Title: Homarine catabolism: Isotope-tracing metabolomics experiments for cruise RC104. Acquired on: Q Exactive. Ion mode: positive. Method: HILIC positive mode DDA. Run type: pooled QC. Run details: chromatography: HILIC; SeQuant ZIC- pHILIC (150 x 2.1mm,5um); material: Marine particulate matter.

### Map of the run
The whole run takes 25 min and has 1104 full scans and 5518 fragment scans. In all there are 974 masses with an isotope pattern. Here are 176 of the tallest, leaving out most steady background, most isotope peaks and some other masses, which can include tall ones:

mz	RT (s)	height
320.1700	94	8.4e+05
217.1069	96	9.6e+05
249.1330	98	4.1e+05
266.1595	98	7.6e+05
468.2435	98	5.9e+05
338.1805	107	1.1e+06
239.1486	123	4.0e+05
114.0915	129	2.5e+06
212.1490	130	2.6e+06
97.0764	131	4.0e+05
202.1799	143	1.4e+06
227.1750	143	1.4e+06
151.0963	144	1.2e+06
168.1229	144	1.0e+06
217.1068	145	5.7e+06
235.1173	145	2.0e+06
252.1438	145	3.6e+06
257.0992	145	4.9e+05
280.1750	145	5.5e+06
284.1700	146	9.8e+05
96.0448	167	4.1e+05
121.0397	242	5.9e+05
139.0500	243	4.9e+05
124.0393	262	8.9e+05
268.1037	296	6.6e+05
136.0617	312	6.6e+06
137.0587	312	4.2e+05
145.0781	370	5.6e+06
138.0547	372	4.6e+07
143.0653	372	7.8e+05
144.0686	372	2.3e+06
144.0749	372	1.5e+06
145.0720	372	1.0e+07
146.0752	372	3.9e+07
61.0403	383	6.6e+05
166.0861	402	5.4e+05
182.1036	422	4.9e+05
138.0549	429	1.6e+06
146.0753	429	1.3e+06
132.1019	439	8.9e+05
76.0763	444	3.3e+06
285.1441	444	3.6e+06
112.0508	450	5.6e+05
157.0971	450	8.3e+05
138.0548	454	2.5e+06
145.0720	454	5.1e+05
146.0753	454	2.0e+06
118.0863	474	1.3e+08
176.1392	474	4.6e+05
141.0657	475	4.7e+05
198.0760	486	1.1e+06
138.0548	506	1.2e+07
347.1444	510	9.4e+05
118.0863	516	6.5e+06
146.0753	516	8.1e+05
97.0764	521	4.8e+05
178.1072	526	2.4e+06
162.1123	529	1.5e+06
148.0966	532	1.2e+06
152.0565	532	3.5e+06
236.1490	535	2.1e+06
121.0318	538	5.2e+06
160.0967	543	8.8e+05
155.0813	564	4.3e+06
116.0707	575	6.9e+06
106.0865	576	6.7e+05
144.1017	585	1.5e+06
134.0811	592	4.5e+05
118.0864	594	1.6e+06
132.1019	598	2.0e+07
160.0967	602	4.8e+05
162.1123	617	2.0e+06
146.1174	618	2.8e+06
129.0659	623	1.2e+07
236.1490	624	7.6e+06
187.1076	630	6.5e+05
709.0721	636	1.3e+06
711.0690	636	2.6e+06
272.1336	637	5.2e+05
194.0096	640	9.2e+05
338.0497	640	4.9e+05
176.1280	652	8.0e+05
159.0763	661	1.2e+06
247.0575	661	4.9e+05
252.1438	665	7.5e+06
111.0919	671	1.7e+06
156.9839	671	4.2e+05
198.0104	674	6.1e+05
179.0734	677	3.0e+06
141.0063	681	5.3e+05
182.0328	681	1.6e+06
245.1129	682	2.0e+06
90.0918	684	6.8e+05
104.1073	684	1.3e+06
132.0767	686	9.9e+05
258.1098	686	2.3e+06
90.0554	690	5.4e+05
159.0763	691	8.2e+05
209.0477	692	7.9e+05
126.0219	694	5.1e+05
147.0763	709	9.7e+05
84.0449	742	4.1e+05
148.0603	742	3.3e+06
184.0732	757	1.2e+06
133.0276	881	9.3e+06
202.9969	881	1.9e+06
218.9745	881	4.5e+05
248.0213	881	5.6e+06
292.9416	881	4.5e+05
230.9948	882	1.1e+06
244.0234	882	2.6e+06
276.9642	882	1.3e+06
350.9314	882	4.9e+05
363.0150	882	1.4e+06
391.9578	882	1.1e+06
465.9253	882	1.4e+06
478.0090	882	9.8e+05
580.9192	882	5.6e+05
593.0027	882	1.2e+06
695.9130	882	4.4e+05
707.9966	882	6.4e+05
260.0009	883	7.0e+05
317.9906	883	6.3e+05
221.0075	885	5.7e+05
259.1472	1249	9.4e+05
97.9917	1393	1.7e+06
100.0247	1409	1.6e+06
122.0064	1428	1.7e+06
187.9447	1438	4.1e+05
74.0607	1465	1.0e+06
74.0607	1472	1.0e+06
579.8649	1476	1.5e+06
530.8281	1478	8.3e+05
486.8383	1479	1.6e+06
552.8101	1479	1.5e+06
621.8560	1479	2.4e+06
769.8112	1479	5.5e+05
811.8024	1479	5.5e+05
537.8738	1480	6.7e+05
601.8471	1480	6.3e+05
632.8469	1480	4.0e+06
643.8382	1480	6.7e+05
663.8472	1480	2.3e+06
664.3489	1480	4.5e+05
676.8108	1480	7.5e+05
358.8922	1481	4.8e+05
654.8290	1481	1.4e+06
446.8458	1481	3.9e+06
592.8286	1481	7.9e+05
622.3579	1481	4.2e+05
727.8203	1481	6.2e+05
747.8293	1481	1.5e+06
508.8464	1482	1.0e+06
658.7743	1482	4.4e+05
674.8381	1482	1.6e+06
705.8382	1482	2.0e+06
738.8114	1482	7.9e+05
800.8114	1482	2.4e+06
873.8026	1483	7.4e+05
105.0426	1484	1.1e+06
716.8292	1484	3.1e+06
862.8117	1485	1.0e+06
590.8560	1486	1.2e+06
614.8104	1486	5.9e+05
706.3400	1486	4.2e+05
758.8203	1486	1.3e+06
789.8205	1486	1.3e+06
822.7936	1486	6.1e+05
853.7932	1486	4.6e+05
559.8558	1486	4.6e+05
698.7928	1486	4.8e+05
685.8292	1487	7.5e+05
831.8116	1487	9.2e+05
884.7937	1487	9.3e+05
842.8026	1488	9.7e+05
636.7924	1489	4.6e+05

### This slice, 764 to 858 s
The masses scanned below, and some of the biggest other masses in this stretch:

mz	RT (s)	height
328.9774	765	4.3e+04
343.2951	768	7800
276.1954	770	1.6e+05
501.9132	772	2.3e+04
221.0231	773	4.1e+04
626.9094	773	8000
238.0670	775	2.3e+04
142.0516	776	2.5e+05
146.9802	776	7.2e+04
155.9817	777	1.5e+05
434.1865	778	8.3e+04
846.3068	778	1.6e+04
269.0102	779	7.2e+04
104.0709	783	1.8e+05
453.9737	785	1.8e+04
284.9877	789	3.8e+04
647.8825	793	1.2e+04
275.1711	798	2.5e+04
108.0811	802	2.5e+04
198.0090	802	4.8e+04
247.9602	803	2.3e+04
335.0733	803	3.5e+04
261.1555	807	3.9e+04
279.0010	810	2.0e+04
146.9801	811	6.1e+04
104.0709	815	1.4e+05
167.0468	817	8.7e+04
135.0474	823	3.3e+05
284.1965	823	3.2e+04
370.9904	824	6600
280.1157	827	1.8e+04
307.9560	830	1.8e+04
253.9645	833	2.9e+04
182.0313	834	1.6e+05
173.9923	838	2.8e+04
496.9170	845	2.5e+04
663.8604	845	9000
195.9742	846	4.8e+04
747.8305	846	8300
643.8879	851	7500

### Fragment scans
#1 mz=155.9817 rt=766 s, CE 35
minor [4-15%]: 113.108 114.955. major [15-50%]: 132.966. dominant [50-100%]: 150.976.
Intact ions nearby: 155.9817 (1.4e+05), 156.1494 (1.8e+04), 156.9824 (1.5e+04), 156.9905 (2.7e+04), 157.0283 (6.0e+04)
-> Reads as inorganic or metal-containing ion.

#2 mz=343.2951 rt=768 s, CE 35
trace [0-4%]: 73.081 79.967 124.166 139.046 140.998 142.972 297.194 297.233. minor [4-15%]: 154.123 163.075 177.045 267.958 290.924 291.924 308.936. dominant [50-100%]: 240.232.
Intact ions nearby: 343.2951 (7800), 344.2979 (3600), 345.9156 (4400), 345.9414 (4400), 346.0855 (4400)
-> Ion formula C19H39N2O3+; adduct and structure open. Class: Carboxylic acids and derivatives.
Fragment ions:
  154.123: C9H16NO+
  163.075: C10H11O2+
  240.232: C15H30NO+

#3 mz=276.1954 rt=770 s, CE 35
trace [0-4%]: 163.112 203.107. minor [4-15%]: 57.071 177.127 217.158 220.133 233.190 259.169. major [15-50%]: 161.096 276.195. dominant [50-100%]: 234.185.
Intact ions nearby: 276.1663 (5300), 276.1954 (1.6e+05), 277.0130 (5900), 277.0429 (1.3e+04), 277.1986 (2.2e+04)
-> Ion formula C17H26NO2+; adduct and structure open.
Candidates for C17H25NO2 [M+H]+, with the chance of each:
  CC(C)(C)c1cc(C2CC(=O)N2)cc(C(C)(C)C)c1O (in silico), p=0.10
  3-(3,5-ditert-butyl-2-hydroxyphenyl)prop-2-enamide, CC(C)(C)c1cc(C=CC(N)=O)c(O)c(C(C)(C)C)c1, p=0.03
  something else, p=0.87
Fragment ions:
  57.071: C4H9+
  161.096: C11H13O+
  177.127: C12H17O+
  217.158: C15H21O+
  220.133: C13H18NO2+
  233.190: C16H25O+
  234.185: C15H24NO+
  276.195: C17H26NO2+ (precursor)

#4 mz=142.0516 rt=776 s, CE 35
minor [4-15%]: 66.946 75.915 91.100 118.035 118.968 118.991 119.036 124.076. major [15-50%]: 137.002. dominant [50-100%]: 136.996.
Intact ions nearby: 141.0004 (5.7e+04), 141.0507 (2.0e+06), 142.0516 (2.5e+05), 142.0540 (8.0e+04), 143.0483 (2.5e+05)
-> Unknown.

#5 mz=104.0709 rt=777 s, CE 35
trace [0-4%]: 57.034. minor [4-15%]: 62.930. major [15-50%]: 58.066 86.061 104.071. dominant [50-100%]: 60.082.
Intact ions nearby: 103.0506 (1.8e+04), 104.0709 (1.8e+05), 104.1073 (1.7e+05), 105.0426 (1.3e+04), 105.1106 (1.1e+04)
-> Ion C4H10NO2+, likely [M+H]+ of C4H9NO2; structure open.
Candidates for C4H9NO2 [M+H]+, with the chance of each:
  gamma-Aminobutyric acid, NCCCC(=O)O, p=0.07
  propylcarbamic acid, CCCNC(=O)O, p=0.06
  3-aminoisobutanoic acid, CC(CN)C(=O)O, p=0.03
  HBA, CC(O)CC(N)=O, p=0.03
  something else, p=0.81
Fragment ions:
  58.066: C3H8N+
  60.082: C3H10N+
  86.061: C4H8NO+
  104.071: C4H10NO2+ (precursor)

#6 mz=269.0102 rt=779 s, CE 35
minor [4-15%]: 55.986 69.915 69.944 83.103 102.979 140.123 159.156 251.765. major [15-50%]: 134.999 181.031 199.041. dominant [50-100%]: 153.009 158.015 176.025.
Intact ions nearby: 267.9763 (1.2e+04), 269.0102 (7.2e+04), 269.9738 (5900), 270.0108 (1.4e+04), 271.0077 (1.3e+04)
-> Reads as metal adduct ion.

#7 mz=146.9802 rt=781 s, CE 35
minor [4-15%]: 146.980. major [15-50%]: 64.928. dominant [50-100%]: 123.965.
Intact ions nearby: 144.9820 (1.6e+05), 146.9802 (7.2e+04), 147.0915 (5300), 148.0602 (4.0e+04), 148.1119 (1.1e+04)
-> Reads as inorganic or metal-containing ion.

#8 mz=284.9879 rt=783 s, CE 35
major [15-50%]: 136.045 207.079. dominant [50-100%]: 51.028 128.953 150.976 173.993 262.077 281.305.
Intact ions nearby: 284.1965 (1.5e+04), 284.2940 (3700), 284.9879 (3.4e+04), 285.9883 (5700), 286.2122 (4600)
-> Reads as inorganic or metal-containing ion. A better scan would help confirm this.

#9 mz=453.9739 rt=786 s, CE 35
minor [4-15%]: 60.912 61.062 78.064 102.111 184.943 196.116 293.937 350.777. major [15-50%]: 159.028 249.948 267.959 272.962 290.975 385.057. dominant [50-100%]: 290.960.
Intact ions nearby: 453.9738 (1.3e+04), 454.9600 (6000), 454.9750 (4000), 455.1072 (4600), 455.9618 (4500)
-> Reads as inorganic or metal-containing ion.

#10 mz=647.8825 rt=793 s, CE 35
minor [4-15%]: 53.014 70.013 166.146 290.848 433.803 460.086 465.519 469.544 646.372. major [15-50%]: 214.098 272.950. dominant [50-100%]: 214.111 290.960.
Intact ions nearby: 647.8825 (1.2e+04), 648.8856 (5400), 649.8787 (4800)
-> Reads as inorganic or metal-containing ion. A better scan would help confirm this.

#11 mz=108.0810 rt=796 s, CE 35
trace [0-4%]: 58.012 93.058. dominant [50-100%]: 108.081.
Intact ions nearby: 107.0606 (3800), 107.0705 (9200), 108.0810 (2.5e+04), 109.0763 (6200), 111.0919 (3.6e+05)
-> Ion formula probably C7H10N+. Possibly formed in the source.
Fragment ions:
  93.058: C6H7N+•
  108.081: C7H10N+ (precursor)

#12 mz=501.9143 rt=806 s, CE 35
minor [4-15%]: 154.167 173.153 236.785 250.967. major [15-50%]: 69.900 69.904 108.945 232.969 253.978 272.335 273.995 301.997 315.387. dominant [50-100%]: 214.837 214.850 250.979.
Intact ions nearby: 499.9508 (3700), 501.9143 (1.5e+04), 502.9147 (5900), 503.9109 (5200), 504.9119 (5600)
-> Reads as inorganic or metal-containing ion.

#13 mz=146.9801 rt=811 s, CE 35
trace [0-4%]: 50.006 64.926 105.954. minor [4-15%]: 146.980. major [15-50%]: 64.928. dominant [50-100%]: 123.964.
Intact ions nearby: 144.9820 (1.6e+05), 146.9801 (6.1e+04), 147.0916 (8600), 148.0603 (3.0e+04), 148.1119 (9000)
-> Probably not a sample metabolite as such: magnesium adduct ion, MgC2H4N2O2Cl+.

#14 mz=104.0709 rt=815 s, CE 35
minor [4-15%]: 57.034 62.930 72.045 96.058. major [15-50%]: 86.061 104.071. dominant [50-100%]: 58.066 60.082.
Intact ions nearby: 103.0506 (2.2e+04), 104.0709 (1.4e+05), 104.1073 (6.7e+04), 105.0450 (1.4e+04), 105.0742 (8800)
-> [M+H]+ of C4H9NO2, probably 3-aminoisobutanoic acid, CC(CN)C(=O)O. Class: Carboxylic acids and derivatives.
Candidates for C4H9NO2 [M+H]+, with the chance of each:
  3-aminoisobutanoic acid, CC(CN)C(=O)O, p=0.72
  something else, p=0.28
Fragment ions:
  57.034: C3H5O+
  58.066: C3H8N+
  60.082: C3H10N+
  72.045: C3H6NO+
  86.061: C4H8NO+
  104.071: C4H10NO2+ (precursor)

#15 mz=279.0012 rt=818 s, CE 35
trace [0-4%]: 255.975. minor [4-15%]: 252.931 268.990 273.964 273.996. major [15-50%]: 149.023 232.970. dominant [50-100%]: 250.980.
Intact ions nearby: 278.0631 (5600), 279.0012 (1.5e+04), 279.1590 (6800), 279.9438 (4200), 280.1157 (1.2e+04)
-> Reads as inorganic or metal-containing ion.

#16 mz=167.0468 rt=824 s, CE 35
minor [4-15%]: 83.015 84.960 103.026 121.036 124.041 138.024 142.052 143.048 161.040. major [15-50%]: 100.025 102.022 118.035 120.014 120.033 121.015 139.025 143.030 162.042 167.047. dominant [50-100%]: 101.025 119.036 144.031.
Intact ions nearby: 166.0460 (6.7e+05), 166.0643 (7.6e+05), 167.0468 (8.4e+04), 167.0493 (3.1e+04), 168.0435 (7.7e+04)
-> No confident match or formula. The spectrum may be mixed.

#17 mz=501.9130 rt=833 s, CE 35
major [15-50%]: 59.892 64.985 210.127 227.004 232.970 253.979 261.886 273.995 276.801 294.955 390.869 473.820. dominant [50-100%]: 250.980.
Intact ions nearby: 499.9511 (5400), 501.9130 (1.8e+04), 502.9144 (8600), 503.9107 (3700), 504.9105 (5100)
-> Reads as inorganic or metal-containing ion.

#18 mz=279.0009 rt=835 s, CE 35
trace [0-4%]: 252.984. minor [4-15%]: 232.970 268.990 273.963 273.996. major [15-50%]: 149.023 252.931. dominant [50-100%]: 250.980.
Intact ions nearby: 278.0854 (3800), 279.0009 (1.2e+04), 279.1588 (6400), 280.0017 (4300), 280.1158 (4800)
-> Reads as inorganic or metal-containing ion.

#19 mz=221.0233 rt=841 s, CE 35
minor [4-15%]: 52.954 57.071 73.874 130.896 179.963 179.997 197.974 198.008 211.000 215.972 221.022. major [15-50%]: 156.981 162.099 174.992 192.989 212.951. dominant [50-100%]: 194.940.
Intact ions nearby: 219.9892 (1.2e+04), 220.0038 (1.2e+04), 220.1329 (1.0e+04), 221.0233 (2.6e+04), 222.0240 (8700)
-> Reads as inorganic or metal-containing ion.

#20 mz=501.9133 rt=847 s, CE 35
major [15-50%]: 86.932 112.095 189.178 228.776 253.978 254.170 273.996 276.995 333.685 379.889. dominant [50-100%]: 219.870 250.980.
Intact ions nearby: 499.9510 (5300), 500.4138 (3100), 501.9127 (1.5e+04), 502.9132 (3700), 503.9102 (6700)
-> Reads as inorganic or metal-containing ion.

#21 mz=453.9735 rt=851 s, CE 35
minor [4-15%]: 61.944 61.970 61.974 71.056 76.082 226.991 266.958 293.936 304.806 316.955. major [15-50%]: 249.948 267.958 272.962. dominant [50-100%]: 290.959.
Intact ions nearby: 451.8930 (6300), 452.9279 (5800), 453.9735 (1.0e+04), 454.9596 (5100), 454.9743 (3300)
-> Reads as inorganic or metal-containing ion.

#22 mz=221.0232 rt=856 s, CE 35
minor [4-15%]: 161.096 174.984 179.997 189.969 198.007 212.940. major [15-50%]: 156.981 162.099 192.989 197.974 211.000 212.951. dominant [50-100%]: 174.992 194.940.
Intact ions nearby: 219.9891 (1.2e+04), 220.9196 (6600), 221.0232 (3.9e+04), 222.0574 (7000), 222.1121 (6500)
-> Reads as inorganic or metal-containing ion.

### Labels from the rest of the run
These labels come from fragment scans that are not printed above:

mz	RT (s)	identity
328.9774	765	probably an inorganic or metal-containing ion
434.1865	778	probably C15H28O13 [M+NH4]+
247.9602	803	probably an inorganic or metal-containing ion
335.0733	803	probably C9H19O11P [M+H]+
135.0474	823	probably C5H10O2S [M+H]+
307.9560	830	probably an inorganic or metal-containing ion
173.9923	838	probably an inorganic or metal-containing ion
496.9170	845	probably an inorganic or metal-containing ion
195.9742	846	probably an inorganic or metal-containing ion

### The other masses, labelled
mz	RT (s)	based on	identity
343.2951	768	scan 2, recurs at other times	C19H39N2O3+ (perhaps background, or a peak's tail)
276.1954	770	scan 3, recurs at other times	C17H26NO2+ (perhaps background, or a peak's tail)
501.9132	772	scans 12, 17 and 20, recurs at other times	probably an inorganic or metal-containing ion (perhaps background, or a peak's tail)
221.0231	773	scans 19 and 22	probably an inorganic or metal-containing ion
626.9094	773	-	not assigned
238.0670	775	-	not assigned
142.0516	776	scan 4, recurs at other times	not assigned (perhaps background, or a peak's tail)
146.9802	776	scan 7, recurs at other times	probably an inorganic or metal-containing ion (perhaps background, or a peak's tail)
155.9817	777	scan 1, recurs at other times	probably an inorganic or metal-containing ion (perhaps background, or a peak's tail)
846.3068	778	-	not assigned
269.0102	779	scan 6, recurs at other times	probably a metal adduct ion (perhaps background, or a peak's tail)
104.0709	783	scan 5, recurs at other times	probably C4H9NO2 [M+H]+ (perhaps background, or a peak's tail)
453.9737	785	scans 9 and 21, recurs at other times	probably an inorganic or metal-containing ion (perhaps background, or a peak's tail)
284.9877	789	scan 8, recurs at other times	probably an inorganic or metal-containing ion (perhaps background, or a peak's tail)
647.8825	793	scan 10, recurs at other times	probably an inorganic or metal-containing ion (perhaps background, or a peak's tail)
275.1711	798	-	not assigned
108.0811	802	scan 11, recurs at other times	tentatively C7H10N+ (perhaps background, or a peak's tail)
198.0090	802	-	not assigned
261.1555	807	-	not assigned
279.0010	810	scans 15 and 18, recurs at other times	probably an inorganic or metal-containing ion (perhaps background, or a peak's tail)
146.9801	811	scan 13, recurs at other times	probably a magnesium adduct ion (perhaps background, or a peak's tail)
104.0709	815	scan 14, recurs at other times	likely 3-aminoisobutanoic acid, C4H9NO2 [M+H]+ (perhaps background, or a peak's tail)
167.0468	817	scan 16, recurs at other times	not assigned (perhaps background, or a peak's tail)
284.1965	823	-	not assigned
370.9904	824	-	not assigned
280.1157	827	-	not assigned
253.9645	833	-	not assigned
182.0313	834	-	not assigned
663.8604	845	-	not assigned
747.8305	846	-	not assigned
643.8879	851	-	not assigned